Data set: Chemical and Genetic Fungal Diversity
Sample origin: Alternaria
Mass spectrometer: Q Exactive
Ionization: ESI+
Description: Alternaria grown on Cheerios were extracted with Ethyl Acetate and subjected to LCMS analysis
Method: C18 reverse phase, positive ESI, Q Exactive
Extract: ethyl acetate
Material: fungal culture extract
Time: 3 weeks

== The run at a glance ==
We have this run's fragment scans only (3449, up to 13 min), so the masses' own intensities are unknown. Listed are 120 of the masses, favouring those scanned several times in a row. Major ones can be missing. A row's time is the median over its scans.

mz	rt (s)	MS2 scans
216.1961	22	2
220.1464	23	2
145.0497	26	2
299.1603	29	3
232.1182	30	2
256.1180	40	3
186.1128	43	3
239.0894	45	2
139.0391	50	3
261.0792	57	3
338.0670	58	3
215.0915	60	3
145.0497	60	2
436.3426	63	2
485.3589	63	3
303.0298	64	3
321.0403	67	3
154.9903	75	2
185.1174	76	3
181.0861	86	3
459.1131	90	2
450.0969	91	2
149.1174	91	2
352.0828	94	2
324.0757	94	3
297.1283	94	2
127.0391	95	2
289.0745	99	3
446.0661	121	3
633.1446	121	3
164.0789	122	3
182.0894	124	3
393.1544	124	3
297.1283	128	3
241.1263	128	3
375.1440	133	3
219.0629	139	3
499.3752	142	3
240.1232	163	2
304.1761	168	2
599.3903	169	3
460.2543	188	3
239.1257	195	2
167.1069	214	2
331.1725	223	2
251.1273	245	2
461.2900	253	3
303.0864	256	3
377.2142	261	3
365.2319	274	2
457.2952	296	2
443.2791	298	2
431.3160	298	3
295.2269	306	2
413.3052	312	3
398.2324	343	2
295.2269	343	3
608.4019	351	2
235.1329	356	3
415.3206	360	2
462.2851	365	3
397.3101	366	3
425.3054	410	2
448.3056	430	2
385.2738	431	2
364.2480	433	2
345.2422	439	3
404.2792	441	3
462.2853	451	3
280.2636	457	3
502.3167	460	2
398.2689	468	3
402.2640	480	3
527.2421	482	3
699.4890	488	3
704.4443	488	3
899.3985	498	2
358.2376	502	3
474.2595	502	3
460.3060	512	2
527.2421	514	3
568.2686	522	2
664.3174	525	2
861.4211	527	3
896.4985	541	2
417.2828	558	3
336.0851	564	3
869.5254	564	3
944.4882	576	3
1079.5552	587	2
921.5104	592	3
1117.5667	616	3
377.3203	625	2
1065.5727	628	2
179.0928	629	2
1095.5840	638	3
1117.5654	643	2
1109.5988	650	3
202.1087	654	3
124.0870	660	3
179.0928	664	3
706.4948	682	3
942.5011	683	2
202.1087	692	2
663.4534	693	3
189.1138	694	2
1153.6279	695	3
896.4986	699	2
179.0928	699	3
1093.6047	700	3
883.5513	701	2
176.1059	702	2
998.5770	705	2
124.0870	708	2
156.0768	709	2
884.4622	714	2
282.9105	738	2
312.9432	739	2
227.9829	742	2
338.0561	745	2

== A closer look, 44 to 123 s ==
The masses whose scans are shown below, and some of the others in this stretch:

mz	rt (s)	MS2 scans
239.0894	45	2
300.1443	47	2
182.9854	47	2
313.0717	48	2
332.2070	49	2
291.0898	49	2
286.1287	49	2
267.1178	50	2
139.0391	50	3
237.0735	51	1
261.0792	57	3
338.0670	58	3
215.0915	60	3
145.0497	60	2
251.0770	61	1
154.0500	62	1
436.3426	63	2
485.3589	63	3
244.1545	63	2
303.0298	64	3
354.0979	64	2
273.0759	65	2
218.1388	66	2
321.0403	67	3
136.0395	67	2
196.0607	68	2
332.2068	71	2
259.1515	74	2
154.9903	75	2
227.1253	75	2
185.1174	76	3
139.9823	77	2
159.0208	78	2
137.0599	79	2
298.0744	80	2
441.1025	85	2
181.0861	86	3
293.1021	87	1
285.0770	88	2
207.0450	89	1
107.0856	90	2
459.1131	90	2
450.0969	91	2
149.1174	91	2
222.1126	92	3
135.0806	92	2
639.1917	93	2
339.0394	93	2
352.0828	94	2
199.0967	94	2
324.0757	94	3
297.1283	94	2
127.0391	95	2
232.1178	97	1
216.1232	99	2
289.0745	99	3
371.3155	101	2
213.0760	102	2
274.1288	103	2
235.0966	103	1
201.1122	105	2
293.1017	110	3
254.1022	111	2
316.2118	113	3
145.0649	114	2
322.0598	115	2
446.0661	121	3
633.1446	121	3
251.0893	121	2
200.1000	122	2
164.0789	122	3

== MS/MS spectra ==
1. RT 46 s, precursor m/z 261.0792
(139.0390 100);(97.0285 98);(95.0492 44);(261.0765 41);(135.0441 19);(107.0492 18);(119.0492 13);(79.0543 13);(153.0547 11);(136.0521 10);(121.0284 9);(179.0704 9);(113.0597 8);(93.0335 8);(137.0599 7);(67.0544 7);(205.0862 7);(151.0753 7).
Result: Level 4: C11H16O5S | [M+H]+.
Annotated peaks: 261.0765 = C11H17O5S+ precursor; 179.0704 = C10H11O3+; 153.0547 = C8H9O3+ (loss of C3H8O2S); 151.0753 = C9H11O2+ (loss of C2H6O3S); 139.0390 = C7H7O3+ (loss of C4H10O2S); 137.0599 = C8H9O2+ (loss of C3H8O3S); 135.0441 = C8H7O2+; 121.0284 = C7H5O2+; 119.0492 = C8H7O+; 113.0597 = C6H9O2+ (loss of C5H8O3S); 107.0492 = C7H7O+ (loss of C4H10O4S); 97.0285 = C5H5O2+ (loss of C6H12O3S); 95.0492 = C6H7O+ (loss of C5H10O4S); 93.0335 = C6H5O+ (loss of C5H12O4S); 79.0543 = C6H7+ (loss of C5H10O5S); 67.0544 = C5H7+ (loss of C6H10O5S)

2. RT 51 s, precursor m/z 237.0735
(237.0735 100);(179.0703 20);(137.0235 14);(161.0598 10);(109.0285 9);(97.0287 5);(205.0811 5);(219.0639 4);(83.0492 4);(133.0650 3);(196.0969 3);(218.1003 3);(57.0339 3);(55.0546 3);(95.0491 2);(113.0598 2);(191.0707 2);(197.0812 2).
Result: Likely formula C10H14O5 ([M+Na]+, ion C10H14NaO5+). (p = 0.76).
Annotated peaks: 237.0735 = C10H14NaO5+ precursor; 197.0812 = C10H13O4+ (loss of HNaO); 179.0703 = C10H11O3+; 161.0598 = C10H9O2+; 137.0235 = C7H5O3+; 133.0650 = C9H9O+; 113.0598 = C6H9O2+ (loss of C4H5NaO3); 109.0285 = C6H5O2+ (loss of C4H9NaO3); 97.0287 = C5H5O2+ (loss of C5H9NaO3); 95.0491 = C6H7O+ (loss of C4H7NaO4); 83.0492 = C5H7O+ (loss of C5H7NaO4); 57.0339 = C3H5O+ (loss of C7H9NaO4); 55.0546 = C4H7+ (loss of C6H7NaO5)

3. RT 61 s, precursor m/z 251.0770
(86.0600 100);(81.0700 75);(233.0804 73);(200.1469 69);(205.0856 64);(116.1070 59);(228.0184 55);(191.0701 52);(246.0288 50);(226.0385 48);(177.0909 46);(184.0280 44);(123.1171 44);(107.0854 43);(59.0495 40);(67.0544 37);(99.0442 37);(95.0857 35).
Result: By mass alone: 99.0442 C5H7O2+, 86.0600 C4H8NO+, 59.0495 C3H7O+.

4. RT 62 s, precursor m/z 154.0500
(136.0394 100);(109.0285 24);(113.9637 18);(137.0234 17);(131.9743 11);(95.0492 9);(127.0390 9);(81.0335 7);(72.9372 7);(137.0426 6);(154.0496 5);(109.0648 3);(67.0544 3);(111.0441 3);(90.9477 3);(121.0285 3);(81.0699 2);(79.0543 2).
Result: Level 3: related to the [M+H]+ ion of 2,5-dihydroxybenzoic acid, O=C(O)c1cc(O)ccc1O, with +HN -O (-0.9840 Da). Formula C7H7NO3, [M+H]+. Suggests O replaced by NH (such as acid to amide). The formula is firmer than the structure.
Annotated peaks: 154.0496 = C7H8NO3+ precursor; 137.0234 = C7H5O3+ (loss of NH3); 136.0394 = C7H6NO2+ (loss of H2O); 127.0390 = C6H7O3+ (loss of HCN); 111.0441 = C6H7O2+ (loss of HNCO); 109.0285 = C6H5O2+ (loss of CH3NO); 81.0335 = C5H5O+ (loss of C2H3NO2)

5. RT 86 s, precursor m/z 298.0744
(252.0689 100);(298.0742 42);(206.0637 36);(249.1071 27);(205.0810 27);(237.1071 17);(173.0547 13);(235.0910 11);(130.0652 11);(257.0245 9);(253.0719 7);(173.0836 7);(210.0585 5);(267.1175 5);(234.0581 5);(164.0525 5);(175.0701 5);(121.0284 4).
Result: Likely formula C13H15NO5S ([M+H]+, ion C13H16NO5S+). (p = 0.86).
Annotated peaks: 298.0742 = C13H16NO5S+ precursor; 252.0689 = C12H14NO3S+ (loss of CH2O2); 234.0581 = C12H12NO2S+ (loss of CH2O2 + H2O); 210.0585 = C10H12NO2S+ (loss of C3H4O3); 206.0637 = C11H12NOS+ (loss of C2H4O4); 164.0525 = C9H10NS+ (loss of C4H6O5); 130.0652 = C9H8N+ (loss of C4H8O5S); 121.0284 = C7H5O2+ (loss of C6H11NO3S)

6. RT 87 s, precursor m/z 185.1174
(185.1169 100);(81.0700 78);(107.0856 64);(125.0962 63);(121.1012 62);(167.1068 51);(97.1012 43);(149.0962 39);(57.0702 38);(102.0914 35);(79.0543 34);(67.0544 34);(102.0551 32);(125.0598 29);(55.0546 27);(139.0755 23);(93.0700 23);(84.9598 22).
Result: Ion formula C10H17O3+; adduct and structure open. (p = 0.99).
Annotated peaks: 185.1169 = C10H17O3+ precursor; 167.1068 = C10H15O2+ (loss of H2O); 149.0962 = C10H13O+ (loss of 2 H2O); 139.0755 = C8H11O2+ (loss of C2H6O); 125.0962 = C8H13O+ (loss of C2H4O2); 125.0598 = C7H9O2+ (loss of C3H8O); 121.1012 = C9H13+ (loss of CH2O2 + H2O); 107.0856 = C8H11+ (loss of C2H6O3); 97.1012 = C7H13+ (loss of C3H4O3); 93.0700 = C7H9+ (loss of C3H8O3); 81.0700 = C6H9+ (loss of C4H8O3); 79.0543 = C6H7+ (loss of C4H10O3); 67.0544 = C5H7+ (loss of C5H10O3); 57.0702 = C4H9+ (loss of C6H8O3); 55.0546 = C4H7+ (loss of C6H10O3)

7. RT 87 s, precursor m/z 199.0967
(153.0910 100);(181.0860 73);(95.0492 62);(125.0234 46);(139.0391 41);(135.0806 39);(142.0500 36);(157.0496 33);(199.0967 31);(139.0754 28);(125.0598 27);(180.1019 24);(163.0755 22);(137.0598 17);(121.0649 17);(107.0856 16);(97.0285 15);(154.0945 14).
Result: Likely formula C10H14O4 ([M+H]+, ion C10H15O4+). (p = 0.95).
Annotated peaks: 199.0967 = C10H15O4+ precursor; 181.0860 = C10H13O3+ (loss of H2O); 163.0755 = C10H11O2+ (loss of 2 H2O); 157.0496 = C7H9O4+ (loss of C3H6); 153.0910 = C9H13O2+ (loss of CH2O2); 139.0754 = C8H11O2+ (loss of C2H4O2); 139.0391 = C7H7O3+ (loss of C3H8O); 137.0598 = C8H9O2+ (loss of C2H6O2); 135.0806 = C9H11O+ (loss of CH2O2 + H2O); 125.0598 = C7H9O2+ (loss of C3H6O2); 125.0234 = C6H5O3+ (loss of C4H10O); 121.0649 = C8H9O+ (loss of C2H6O3); 107.0856 = C8H11+ (loss of C2H4O4); 97.0285 = C5H5O2+ (loss of C5H10O2); 95.0492 = C6H7O+ (loss of C4H8O3)

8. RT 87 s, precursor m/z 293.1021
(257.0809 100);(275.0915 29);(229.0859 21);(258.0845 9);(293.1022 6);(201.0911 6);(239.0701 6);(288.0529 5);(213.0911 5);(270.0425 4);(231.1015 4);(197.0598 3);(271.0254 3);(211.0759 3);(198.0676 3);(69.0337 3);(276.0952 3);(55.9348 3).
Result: Formula C15H16O6, ion [M+H]+. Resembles Altenuene (COc1cc(O)c2c(c1)C1=CC(O)C(O)CC1(C)OC2=O) but not peak for peak; possibly an isomer. Compound class: Organoheterocyclic compounds > Benzopyrans.
Annotated peaks: 293.1022 = C15H17O6+ precursor; 275.0915 = C15H15O5+ (loss of H2O); 257.0809 = C15H13O4+ (loss of 2 H2O); 239.0701 = C15H11O3+ (loss of 3 H2O); 231.1015 = C14H15O3+ (loss of CH2O3); 229.0859 = C14H13O3+ (loss of CH2O2 + H2O); 213.0911 = C14H13O2+ (loss of CH4O4); 211.0759 = C14H11O2+; 201.0911 = C13H13O2+ (loss of C2H4O4); 197.0598 = C13H9O2+; 69.0337 = C4H5O+

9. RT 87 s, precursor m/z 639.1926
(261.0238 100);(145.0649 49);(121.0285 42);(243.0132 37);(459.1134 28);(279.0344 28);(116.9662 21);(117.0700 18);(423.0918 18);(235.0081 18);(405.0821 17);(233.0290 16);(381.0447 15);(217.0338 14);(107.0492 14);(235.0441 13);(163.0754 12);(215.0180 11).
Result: Level 4: C29H34O16 | [M+H]+.
Annotated peaks: 459.1134 = C19H23O13+ (loss of C10H12O3); 423.0918 = C19H19O11+; 405.0821 = C19H17O10+; 381.0447 = C16H13O11+; 279.0344 = C9H11O10+; 261.0238 = C9H9O9+; 243.0132 = C9H7O8+; 235.0441 = C8H11O8+; 235.0081 = C7H7O9+; 233.0290 = C8H9O8+; 217.0338 = C8H9O7+; 215.0180 = C8H7O7+; 163.0754 = C10H11O2+; 145.0649 = C10H9O+; 121.0285 = C7H5O2+; 117.0700 = C9H9+; 107.0492 = C7H7O+

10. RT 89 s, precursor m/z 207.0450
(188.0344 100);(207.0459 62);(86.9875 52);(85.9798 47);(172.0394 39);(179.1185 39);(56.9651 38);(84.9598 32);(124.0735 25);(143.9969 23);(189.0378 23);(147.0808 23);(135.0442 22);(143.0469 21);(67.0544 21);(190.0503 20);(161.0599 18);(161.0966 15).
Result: Reads as calcium adduct ion (CaC5H14N3OCl+). (p = 0.55)

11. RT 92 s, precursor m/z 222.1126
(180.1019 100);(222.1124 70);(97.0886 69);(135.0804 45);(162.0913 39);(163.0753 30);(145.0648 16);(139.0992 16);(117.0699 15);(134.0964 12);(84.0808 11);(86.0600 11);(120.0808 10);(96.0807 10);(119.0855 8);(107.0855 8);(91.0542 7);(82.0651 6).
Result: Ion formula C12H16NO3+; adduct and structure open. (p = 1.00).
Annotated peaks: 222.1124 = C12H16NO3+ precursor; 180.1019 = C10H14NO2+ (loss of C2H2O); 163.0753 = C10H11O2+ (loss of C2H5NO); 162.0913 = C10H12NO+ (loss of C2H4O2); 145.0648 = C10H9O+ (loss of C2H7NO2); 135.0804 = C9H11O+ (loss of C3H5NO2); 134.0964 = C9H12N+ (loss of C3H4O3); 120.0808 = C8H10N+ (loss of C4H6O3); 119.0855 = C9H11+ (loss of C3H5NO3); 117.0699 = C9H9+ (loss of C3H7NO3); 107.0855 = C8H11+ (loss of C4H5NO3); 96.0807 = C6H10N+ (loss of C6H6O3); 91.0542 = C7H7+ (loss of C5H9NO3); 86.0600 = C4H8NO+ (loss of C8H8O2); 84.0808 = C5H10N+ (loss of C7H6O3); 82.0651 = C5H8N+ (loss of C7H8O3)

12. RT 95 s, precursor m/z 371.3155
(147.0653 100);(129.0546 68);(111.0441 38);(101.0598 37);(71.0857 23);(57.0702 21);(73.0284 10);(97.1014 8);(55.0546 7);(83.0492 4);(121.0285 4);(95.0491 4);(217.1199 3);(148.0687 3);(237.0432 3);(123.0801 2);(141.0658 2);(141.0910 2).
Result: Tentative: Di(2-ethylhexyl) adipate (C22H42O4, [M+H]+), CCCCC(CC)COC(=O)CCCCC(=O)OCC(CC)CCCC, or a close isomer. Compound class: Lipids and lipid-like molecules > Fatty Acyls.
Annotated peaks: 147.0653 = C6H11O4+; 129.0546 = C6H9O3+; 111.0441 = C6H7O2+; 101.0598 = C5H9O2+; 71.0857 = C5H11+; 57.0702 = C4H9+; 55.0546 = C4H7+

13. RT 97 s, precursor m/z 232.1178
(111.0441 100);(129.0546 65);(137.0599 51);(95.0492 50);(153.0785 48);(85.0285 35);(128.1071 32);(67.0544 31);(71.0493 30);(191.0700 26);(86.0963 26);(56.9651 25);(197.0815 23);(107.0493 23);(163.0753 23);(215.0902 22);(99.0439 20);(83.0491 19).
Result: Ion formula probably C10H18NO5+. (p = 0.83).
Annotated peaks: 197.0815 = C10H13O4+ (loss of H2O + NH3); 153.0785 = C8H11NO2+•; 137.0599 = C8H9O2+; 129.0546 = C6H9O3+ (loss of C4H9NO2); 128.1071 = C7H14NO+ (loss of C3H4O4); 111.0441 = C6H7O2+ (loss of C4H11NO3); 107.0493 = C7H7O+; 99.0439 = C5H7O2+ (loss of C5H11NO3); 95.0492 = C6H7O+ (loss of C4H11NO4); 86.0963 = C5H12N+ (loss of C5H6O5); 85.0285 = C4H5O2+ (loss of C6H13NO3); 83.0491 = C5H7O+ (loss of C5H11NO4); 71.0493 = C4H7O+ (loss of C6H11NO4); 67.0544 = C5H7+ (loss of C5H11NO5)

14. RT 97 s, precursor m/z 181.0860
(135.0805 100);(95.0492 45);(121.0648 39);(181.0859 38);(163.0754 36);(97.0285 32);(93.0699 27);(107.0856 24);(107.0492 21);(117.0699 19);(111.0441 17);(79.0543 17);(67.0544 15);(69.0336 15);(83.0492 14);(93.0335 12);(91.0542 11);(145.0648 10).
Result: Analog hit: 6-Pentyl-2H-pyran-2-one | CCCCCc1cccc(=O)o1 | [M+H]+ | delta +13.9793 | +O -H2. So [M+H]+ of C10H12O3. Treat the relationship as a lead only.
Annotated peaks: 181.0859 = C10H13O3+ precursor; 163.0754 = C10H11O2+ (loss of H2O); 145.0648 = C10H9O+ (loss of 2 H2O); 135.0805 = C9H11O+ (loss of CH2O2); 121.0648 = C8H9O+ (loss of C2H4O2); 111.0441 = C6H7O2+ (loss of C4H6O); 107.0856 = C8H11+ (loss of C2H2O3); 107.0492 = C7H7O+ (loss of C3H6O2); 97.0285 = C5H5O2+ (loss of C5H8O); 95.0492 = C6H7O+ (loss of C4H6O2); 93.0699 = C7H9+ (loss of C3H4O3); 93.0335 = C6H5O+ (loss of C4H8O2); 91.0542 = C7H7+ (loss of C3H6O3); 83.0492 = C5H7O+ (loss of C5H6O2); 79.0543 = C6H7+ (loss of C4H6O3); 69.0336 = C4H5O+ (loss of C6H8O2); 67.0544 = C5H7+ (loss of C5H6O3)

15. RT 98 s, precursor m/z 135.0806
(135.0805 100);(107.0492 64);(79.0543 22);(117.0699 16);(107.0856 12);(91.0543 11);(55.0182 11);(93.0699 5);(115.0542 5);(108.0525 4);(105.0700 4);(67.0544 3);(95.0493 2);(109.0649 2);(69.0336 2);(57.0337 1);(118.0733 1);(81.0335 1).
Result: Ion formula C9H11O+; adduct and structure open. (p = 1.00).
Annotated peaks: 135.0805 = C9H11O+ precursor; 117.0699 = C9H9+ (loss of H2O); 107.0856 = C8H11+ (loss of CO); 107.0492 = C7H7O+ (loss of C2H4); 105.0700 = C8H9+ (loss of CH2O); 93.0699 = C7H9+ (loss of C2H2O); 91.0543 = C7H7+ (loss of C2H4O); 79.0543 = C6H7+ (loss of C3H4O); 67.0544 = C5H7+ (loss of C4H4O); 55.0182 = C3H3O+ (loss of C6H8)

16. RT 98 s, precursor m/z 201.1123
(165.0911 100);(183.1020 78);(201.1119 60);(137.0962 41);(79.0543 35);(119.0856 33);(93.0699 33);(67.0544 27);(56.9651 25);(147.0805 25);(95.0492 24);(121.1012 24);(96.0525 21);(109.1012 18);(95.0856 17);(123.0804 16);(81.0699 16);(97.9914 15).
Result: Ion formula C10H17O4+; adduct and structure open. (p = 1.00).
Annotated peaks: 201.1119 = C10H17O4+ precursor; 183.1020 = C10H15O3+ (loss of H2O); 165.0911 = C10H13O2+ (loss of 2 H2O); 147.0805 = C10H11O+ (loss of 3 H2O); 137.0962 = C9H13O+ (loss of CH2O2 + H2O); 123.0804 = C8H11O+ (loss of C2H6O3); 121.1012 = C9H13+ (loss of CH4O4); 119.0856 = C9H11+; 109.1012 = C8H13+ (loss of C2H4O4); 95.0856 = C7H11+ (loss of C3H6O4); 95.0492 = C6H7O+ (loss of C4H10O3); 93.0699 = C7H9+ (loss of C3H8O4); 81.0699 = C6H9+ (loss of C4H8O4); 79.0543 = C6H7+ (loss of C4H10O4); 67.0544 = C5H7+ (loss of C5H10O4)

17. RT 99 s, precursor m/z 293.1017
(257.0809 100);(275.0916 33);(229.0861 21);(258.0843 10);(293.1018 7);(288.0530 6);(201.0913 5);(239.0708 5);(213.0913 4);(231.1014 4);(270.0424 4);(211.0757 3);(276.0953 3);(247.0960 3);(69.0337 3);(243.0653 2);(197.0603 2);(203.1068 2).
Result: Level 3: C15H16O6 | [M+H]+ | Altenuene or isomer | COc1cc(O)c2c(c1)C1=CC(O)C(O)CC1(C)OC2=O.
Annotated peaks: 293.1018 = C15H17O6+ precursor; 275.0916 = C15H15O5+ (loss of H2O); 257.0809 = C15H13O4+ (loss of 2 H2O); 247.0960 = C14H15O4+ (loss of CH2O2); 239.0708 = C15H11O3+ (loss of 3 H2O); 231.1014 = C14H15O3+ (loss of CH2O3); 229.0861 = C14H13O3+ (loss of CH2O2 + H2O); 213.0913 = C14H13O2+ (loss of CH4O4); 203.1068 = C13H15O2+ (loss of C2H2O4); 69.0337 = C4H5O+

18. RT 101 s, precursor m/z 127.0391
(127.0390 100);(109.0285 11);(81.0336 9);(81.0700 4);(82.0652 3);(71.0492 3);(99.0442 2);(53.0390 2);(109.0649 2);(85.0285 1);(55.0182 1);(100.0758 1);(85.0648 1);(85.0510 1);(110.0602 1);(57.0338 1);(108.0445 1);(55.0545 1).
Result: Ion formula C6H7O3+; adduct and structure open. (p = 1.00).
Annotated peaks: 127.0390 = C6H7O3+ precursor; 109.0285 = C6H5O2+ (loss of H2O); 99.0442 = C5H7O2+ (loss of CO); 85.0285 = C4H5O2+ (loss of C2H2O); 81.0336 = C5H5O+ (loss of CH2O2); 71.0492 = C4H7O+ (loss of C2O2); 57.0338 = C3H5O+ (loss of C3H2O2); 55.0545 = C4H7+ (loss of C2O3); 55.0182 = C3H3O+ (loss of C3H4O2); 53.0390 = C4H5+ (loss of C2H2O3)

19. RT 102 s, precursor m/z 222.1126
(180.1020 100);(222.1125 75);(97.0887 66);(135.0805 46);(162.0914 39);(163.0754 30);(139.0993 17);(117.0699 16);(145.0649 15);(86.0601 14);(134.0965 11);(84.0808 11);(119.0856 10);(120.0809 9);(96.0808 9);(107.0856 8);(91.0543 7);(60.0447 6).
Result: Ion formula C12H16NO3+; adduct and structure open. (p = 1.00).
Annotated peaks: 222.1125 = C12H16NO3+ precursor; 180.1020 = C10H14NO2+ (loss of C2H2O); 163.0754 = C10H11O2+ (loss of C2H5NO); 162.0914 = C10H12NO+ (loss of C2H4O2); 145.0649 = C10H9O+ (loss of C2H7NO2); 135.0805 = C9H11O+ (loss of C3H5NO2); 134.0965 = C9H12N+ (loss of C3H4O3); 120.0809 = C8H10N+ (loss of C4H6O3); 119.0856 = C9H11+ (loss of C3H5NO3); 117.0699 = C9H9+ (loss of C3H7NO3); 107.0856 = C8H11+ (loss of C4H5NO3); 96.0808 = C6H10N+ (loss of C6H6O3); 91.0543 = C7H7+ (loss of C5H9NO3); 86.0601 = C4H8NO+ (loss of C8H8O2); 84.0808 = C5H10N+ (loss of C7H6O3); 60.0447 = C2H6NO+ (loss of C10H10O2)

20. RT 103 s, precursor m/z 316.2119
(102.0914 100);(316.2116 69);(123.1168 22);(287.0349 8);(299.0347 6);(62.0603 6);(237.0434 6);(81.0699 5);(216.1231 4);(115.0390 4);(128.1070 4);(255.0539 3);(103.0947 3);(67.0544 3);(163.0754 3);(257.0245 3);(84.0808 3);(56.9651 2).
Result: Likely formula C16H29NO5 ([M+H]+, ion C16H30NO5+). (p = 0.91).
Possible structures for C16H29NO5 [M+H]+ (probability): COC(=O)CCC(=O)OCCN1C(C)(C)CC(O)CC1(C)C 12%; C=C(CC(=O)OC)OOCCN1C(C)(C)CC(O)CC1(C)C 3%; something else 85%
Annotated peaks: 316.2116 = C16H30NO5+ precursor; 216.1231 = C10H18NO4+ (loss of C6H12O); 123.1168 = C9H15+ (loss of C7H15NO5); 102.0914 = C5H12NO+; 81.0699 = C6H9+; 62.0603 = C2H8NO+

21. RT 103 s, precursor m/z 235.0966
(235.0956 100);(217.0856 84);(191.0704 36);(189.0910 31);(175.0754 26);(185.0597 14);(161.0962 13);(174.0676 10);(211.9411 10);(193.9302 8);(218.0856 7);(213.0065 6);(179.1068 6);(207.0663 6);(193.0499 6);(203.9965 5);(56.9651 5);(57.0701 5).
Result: Likely formula C13H14O4 ([M+H]+, ion C13H15O4+). (p = 0.82).
Annotated peaks: 235.0956 = C13H15O4+ precursor; 217.0856 = C13H13O3+ (loss of H2O); 207.0663 = C11H11O4+ (loss of C2H4); 193.0499 = C10H9O4+ (loss of C3H6); 191.0704 = C11H11O3+ (loss of C2H4O); 189.0910 = C12H13O2+ (loss of CH2O2); 185.0597 = C12H9O2+; 179.1068 = C11H15O2+ (loss of C2O2); 175.0754 = C11H11O2+ (loss of C2H4O2); 174.0676 = C11H10O2+•; 161.0962 = C11H13O+ (loss of C2H2O3); 57.0701 = C4H9+ (loss of C9H6O4)

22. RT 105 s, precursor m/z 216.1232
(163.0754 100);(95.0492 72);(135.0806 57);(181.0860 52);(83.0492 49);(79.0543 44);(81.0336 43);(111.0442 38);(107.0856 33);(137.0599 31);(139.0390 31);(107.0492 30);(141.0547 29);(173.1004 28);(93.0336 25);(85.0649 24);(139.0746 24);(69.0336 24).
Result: Likely formula C10H14O4 ([M+NH4]+, ion C10H18NO4+). (p = 0.98).
Annotated peaks: 181.0860 = C10H13O3+ (loss of H2O + NH3); 163.0754 = C10H11O2+ (loss of 2 H2O + NH3); 141.0547 = C7H9O3+ (loss of C3H9NO); 139.0746 = C8H11O2+ (loss of C2H7NO2); 139.0390 = C7H7O3+; 137.0599 = C8H9O2+; 135.0806 = C9H11O+; 111.0442 = C6H7O2+ (loss of C4H11NO2); 107.0856 = C8H11+ (loss of C2H7NO4); 107.0492 = C7H7O+; 95.0492 = C6H7O+ (loss of C4H11NO3); 93.0336 = C6H5O+; 85.0649 = C5H9O+ (loss of C5H9NO3); 83.0492 = C5H7O+ (loss of C5H11NO3); 81.0336 = C5H5O+ (loss of C5H13NO3); 79.0543 = C6H7+ (loss of C4H11NO4); 69.0336 = C4H5O+ (loss of C6H13NO3)

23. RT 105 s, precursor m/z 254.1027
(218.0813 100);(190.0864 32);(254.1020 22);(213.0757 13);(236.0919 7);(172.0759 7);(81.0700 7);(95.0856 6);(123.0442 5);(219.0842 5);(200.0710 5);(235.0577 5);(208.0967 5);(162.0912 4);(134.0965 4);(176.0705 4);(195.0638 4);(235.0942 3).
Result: Ion formula C12H16NO5+; adduct and structure open. (p = 1.00).
Annotated peaks: 254.1020 = C12H16NO5+ precursor; 236.0919 = C12H14NO4+ (loss of H2O); 218.0813 = C12H12NO3+ (loss of 2 H2O); 213.0757 = C10H13O5+ (loss of C2H3N); 208.0967 = C11H14NO3+ (loss of CH2O2); 200.0710 = C12H10NO2+ (loss of 3 H2O); 190.0864 = C11H12NO2+ (loss of CH2O2 + H2O); 172.0759 = C11H10NO+; 123.0442 = C7H7O2+ (loss of C5H9NO3); 95.0856 = C7H11+ (loss of C5H5NO5); 81.0700 = C6H9+ (loss of C6H7NO5)

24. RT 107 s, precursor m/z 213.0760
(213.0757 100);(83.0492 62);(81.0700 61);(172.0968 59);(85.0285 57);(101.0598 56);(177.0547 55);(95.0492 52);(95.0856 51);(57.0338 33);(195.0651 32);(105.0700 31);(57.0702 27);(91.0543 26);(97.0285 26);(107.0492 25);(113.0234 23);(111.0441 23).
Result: Ion formula C10H13O5+; adduct and structure open. (p = 0.93).
Annotated peaks: 213.0757 = C10H13O5+ precursor; 195.0651 = C10H11O4+ (loss of H2O); 177.0547 = C10H9O3+ (loss of 2 H2O); 113.0234 = C5H5O3+ (loss of C5H8O2); 111.0441 = C6H7O2+ (loss of C4H6O3); 107.0492 = C7H7O+ (loss of C3H6O4); 105.0700 = C8H9+ (loss of C2H4O5); 101.0598 = C5H9O2+ (loss of C5H4O3); 97.0285 = C5H5O2+ (loss of C5H8O3); 95.0856 = C7H11+ (loss of C3H2O5); 95.0492 = C6H7O+ (loss of C4H6O4); 91.0543 = C7H7+ (loss of C3H6O5); 85.0285 = C4H5O2+ (loss of C6H8O3); 83.0492 = C5H7O+ (loss of C5H6O4); 81.0700 = C6H9+ (loss of C4H4O5); 57.0702 = C4H9+ (loss of C6H4O5); 57.0338 = C3H5O+ (loss of C7H8O4)

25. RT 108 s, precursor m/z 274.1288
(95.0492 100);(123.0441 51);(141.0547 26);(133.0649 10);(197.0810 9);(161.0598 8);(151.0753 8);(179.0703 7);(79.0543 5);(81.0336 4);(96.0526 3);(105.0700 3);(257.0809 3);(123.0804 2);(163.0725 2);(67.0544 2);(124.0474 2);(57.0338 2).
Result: Likely formula C12H16O6 ([M+NH4]+, ion C12H20NO6+). (p = 0.97).
Annotated peaks: 197.0810 = C10H13O4+ (loss of C2H7NO2); 179.0703 = C10H11O3+; 161.0598 = C10H9O2+; 151.0753 = C9H11O2+ (loss of C3H9NO4); 141.0547 = C7H9O3+ (loss of C5H11NO3); 133.0649 = C9H9O+; 123.0441 = C7H7O2+ (loss of C5H13NO4); 95.0492 = C6H7O+ (loss of C6H13NO5); 81.0336 = C5H5O+ (loss of C7H15NO5); 79.0543 = C6H7+ (loss of C6H13NO6)

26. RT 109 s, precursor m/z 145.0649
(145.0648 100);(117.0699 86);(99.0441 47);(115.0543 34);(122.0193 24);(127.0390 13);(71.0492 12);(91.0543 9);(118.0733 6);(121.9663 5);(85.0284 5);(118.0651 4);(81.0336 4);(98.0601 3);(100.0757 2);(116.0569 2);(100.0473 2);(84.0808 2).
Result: Ion formula C10H9O+; adduct and structure open. (p = 1.00).
Annotated peaks: 145.0648 = C10H9O+ precursor; 117.0699 = C9H9+ (loss of CO); 115.0543 = C9H7+ (loss of CH2O); 91.0543 = C7H7+ (loss of C3H2O); 81.0336 = C5H5O+ (loss of C5H4)

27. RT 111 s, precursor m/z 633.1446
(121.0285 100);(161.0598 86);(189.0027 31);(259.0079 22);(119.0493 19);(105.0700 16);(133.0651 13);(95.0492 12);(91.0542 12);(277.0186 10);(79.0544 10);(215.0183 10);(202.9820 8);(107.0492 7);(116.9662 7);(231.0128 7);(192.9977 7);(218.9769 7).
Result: Ion C29H29O16+; neutral C29H28O16, RDBE 16; structure open.
Annotated peaks: 277.0186 = C9H9O10+; 259.0079 = C9H7O9+; 231.0128 = C8H7O8+; 215.0183 = C8H7O7+; 192.9977 = C5H5O8+; 189.0027 = C6H5O7+; 161.0598 = C10H9O2+; 133.0651 = C9H9O+; 121.0285 = C7H5O2+; 119.0493 = C8H7O+; 107.0492 = C7H7O+; 105.0700 = C8H9+; 95.0492 = C6H7O+; 91.0542 = C7H7+; 79.0544 = C6H7+

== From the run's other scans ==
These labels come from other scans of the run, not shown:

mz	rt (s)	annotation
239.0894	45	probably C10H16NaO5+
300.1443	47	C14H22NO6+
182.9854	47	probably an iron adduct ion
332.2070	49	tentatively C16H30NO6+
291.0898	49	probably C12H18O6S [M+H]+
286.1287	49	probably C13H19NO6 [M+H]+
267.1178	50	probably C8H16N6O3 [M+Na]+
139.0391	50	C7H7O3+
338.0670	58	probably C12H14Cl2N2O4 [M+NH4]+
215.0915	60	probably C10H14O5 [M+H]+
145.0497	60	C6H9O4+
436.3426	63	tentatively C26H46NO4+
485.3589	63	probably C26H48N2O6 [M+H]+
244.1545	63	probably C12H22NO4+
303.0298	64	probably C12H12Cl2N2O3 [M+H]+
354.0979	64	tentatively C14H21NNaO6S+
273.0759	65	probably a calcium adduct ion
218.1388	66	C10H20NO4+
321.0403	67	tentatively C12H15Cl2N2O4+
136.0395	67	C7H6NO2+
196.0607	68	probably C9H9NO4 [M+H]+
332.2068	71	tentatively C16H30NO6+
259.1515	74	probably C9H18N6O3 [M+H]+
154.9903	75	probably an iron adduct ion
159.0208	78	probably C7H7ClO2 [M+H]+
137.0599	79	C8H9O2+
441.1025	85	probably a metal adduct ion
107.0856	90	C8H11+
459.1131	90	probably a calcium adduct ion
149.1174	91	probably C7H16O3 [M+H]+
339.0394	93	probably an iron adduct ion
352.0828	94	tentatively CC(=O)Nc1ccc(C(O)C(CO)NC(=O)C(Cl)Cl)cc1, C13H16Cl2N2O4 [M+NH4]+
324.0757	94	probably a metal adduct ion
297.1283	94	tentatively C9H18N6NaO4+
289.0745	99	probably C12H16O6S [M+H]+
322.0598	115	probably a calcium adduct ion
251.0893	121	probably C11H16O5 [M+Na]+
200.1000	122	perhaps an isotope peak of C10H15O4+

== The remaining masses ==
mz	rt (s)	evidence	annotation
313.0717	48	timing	probably [M+Na]+ of the molecule that gives 291.0898 (C12H18O6S)
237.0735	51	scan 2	probably C10H14O5 [M+Na]+
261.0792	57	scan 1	probably C11H16O5S [M+H]+
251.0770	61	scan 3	unassigned
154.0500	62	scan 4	probably C7H7NO3 [M+H]+
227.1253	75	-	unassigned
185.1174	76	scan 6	C10H17O3+
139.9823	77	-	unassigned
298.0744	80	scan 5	probably C13H15NO5S [M+H]+
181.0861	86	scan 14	probably C10H12O3 [M+H]+
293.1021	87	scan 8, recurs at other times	tentatively Altenuene or an isomer, C15H16O6 [M+H]+ (perhaps background, or a peak's tail)
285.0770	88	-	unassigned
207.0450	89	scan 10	probably a calcium adduct ion
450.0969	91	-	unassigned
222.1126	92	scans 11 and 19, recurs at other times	C12H16NO3+ (perhaps background, or a peak's tail)
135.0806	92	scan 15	C9H11O+
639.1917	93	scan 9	probably C29H34O16 [M+H]+
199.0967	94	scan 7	probably C10H14O4 [M+H]+
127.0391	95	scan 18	C6H7O3+
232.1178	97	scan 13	tentatively C10H18NO5+
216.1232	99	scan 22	probably C10H14O4 [M+NH4]+
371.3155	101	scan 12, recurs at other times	tentatively Di(2-ethylhexyl) adipate or an isomer, C22H42O4 [M+H]+, usually a lab contaminant (perhaps background, or a peak's tail)
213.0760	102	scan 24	C10H13O5+
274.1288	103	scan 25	probably C12H16O6 [M+NH4]+
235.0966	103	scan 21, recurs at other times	probably C13H14O4 [M+H]+ (perhaps background, or a peak's tail)
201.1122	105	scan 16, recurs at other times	C10H17O4+ (perhaps background, or a peak's tail)
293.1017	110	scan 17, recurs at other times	tentatively Altenuene or an isomer, C15H16O6 [M+H]+ (perhaps background, or a peak's tail)
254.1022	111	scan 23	C12H16NO5+
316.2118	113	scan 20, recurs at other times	probably C16H29NO5 [M+H]+ (perhaps background, or a peak's tail)
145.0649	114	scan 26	C10H9O+
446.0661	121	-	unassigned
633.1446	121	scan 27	C29H29O16+
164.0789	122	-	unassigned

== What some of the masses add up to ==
- At 49 s, 2 masses probably come from one molecule, C12H18O6S: 291.0898 [M+H]+ and 313.0717 [M+Na]+.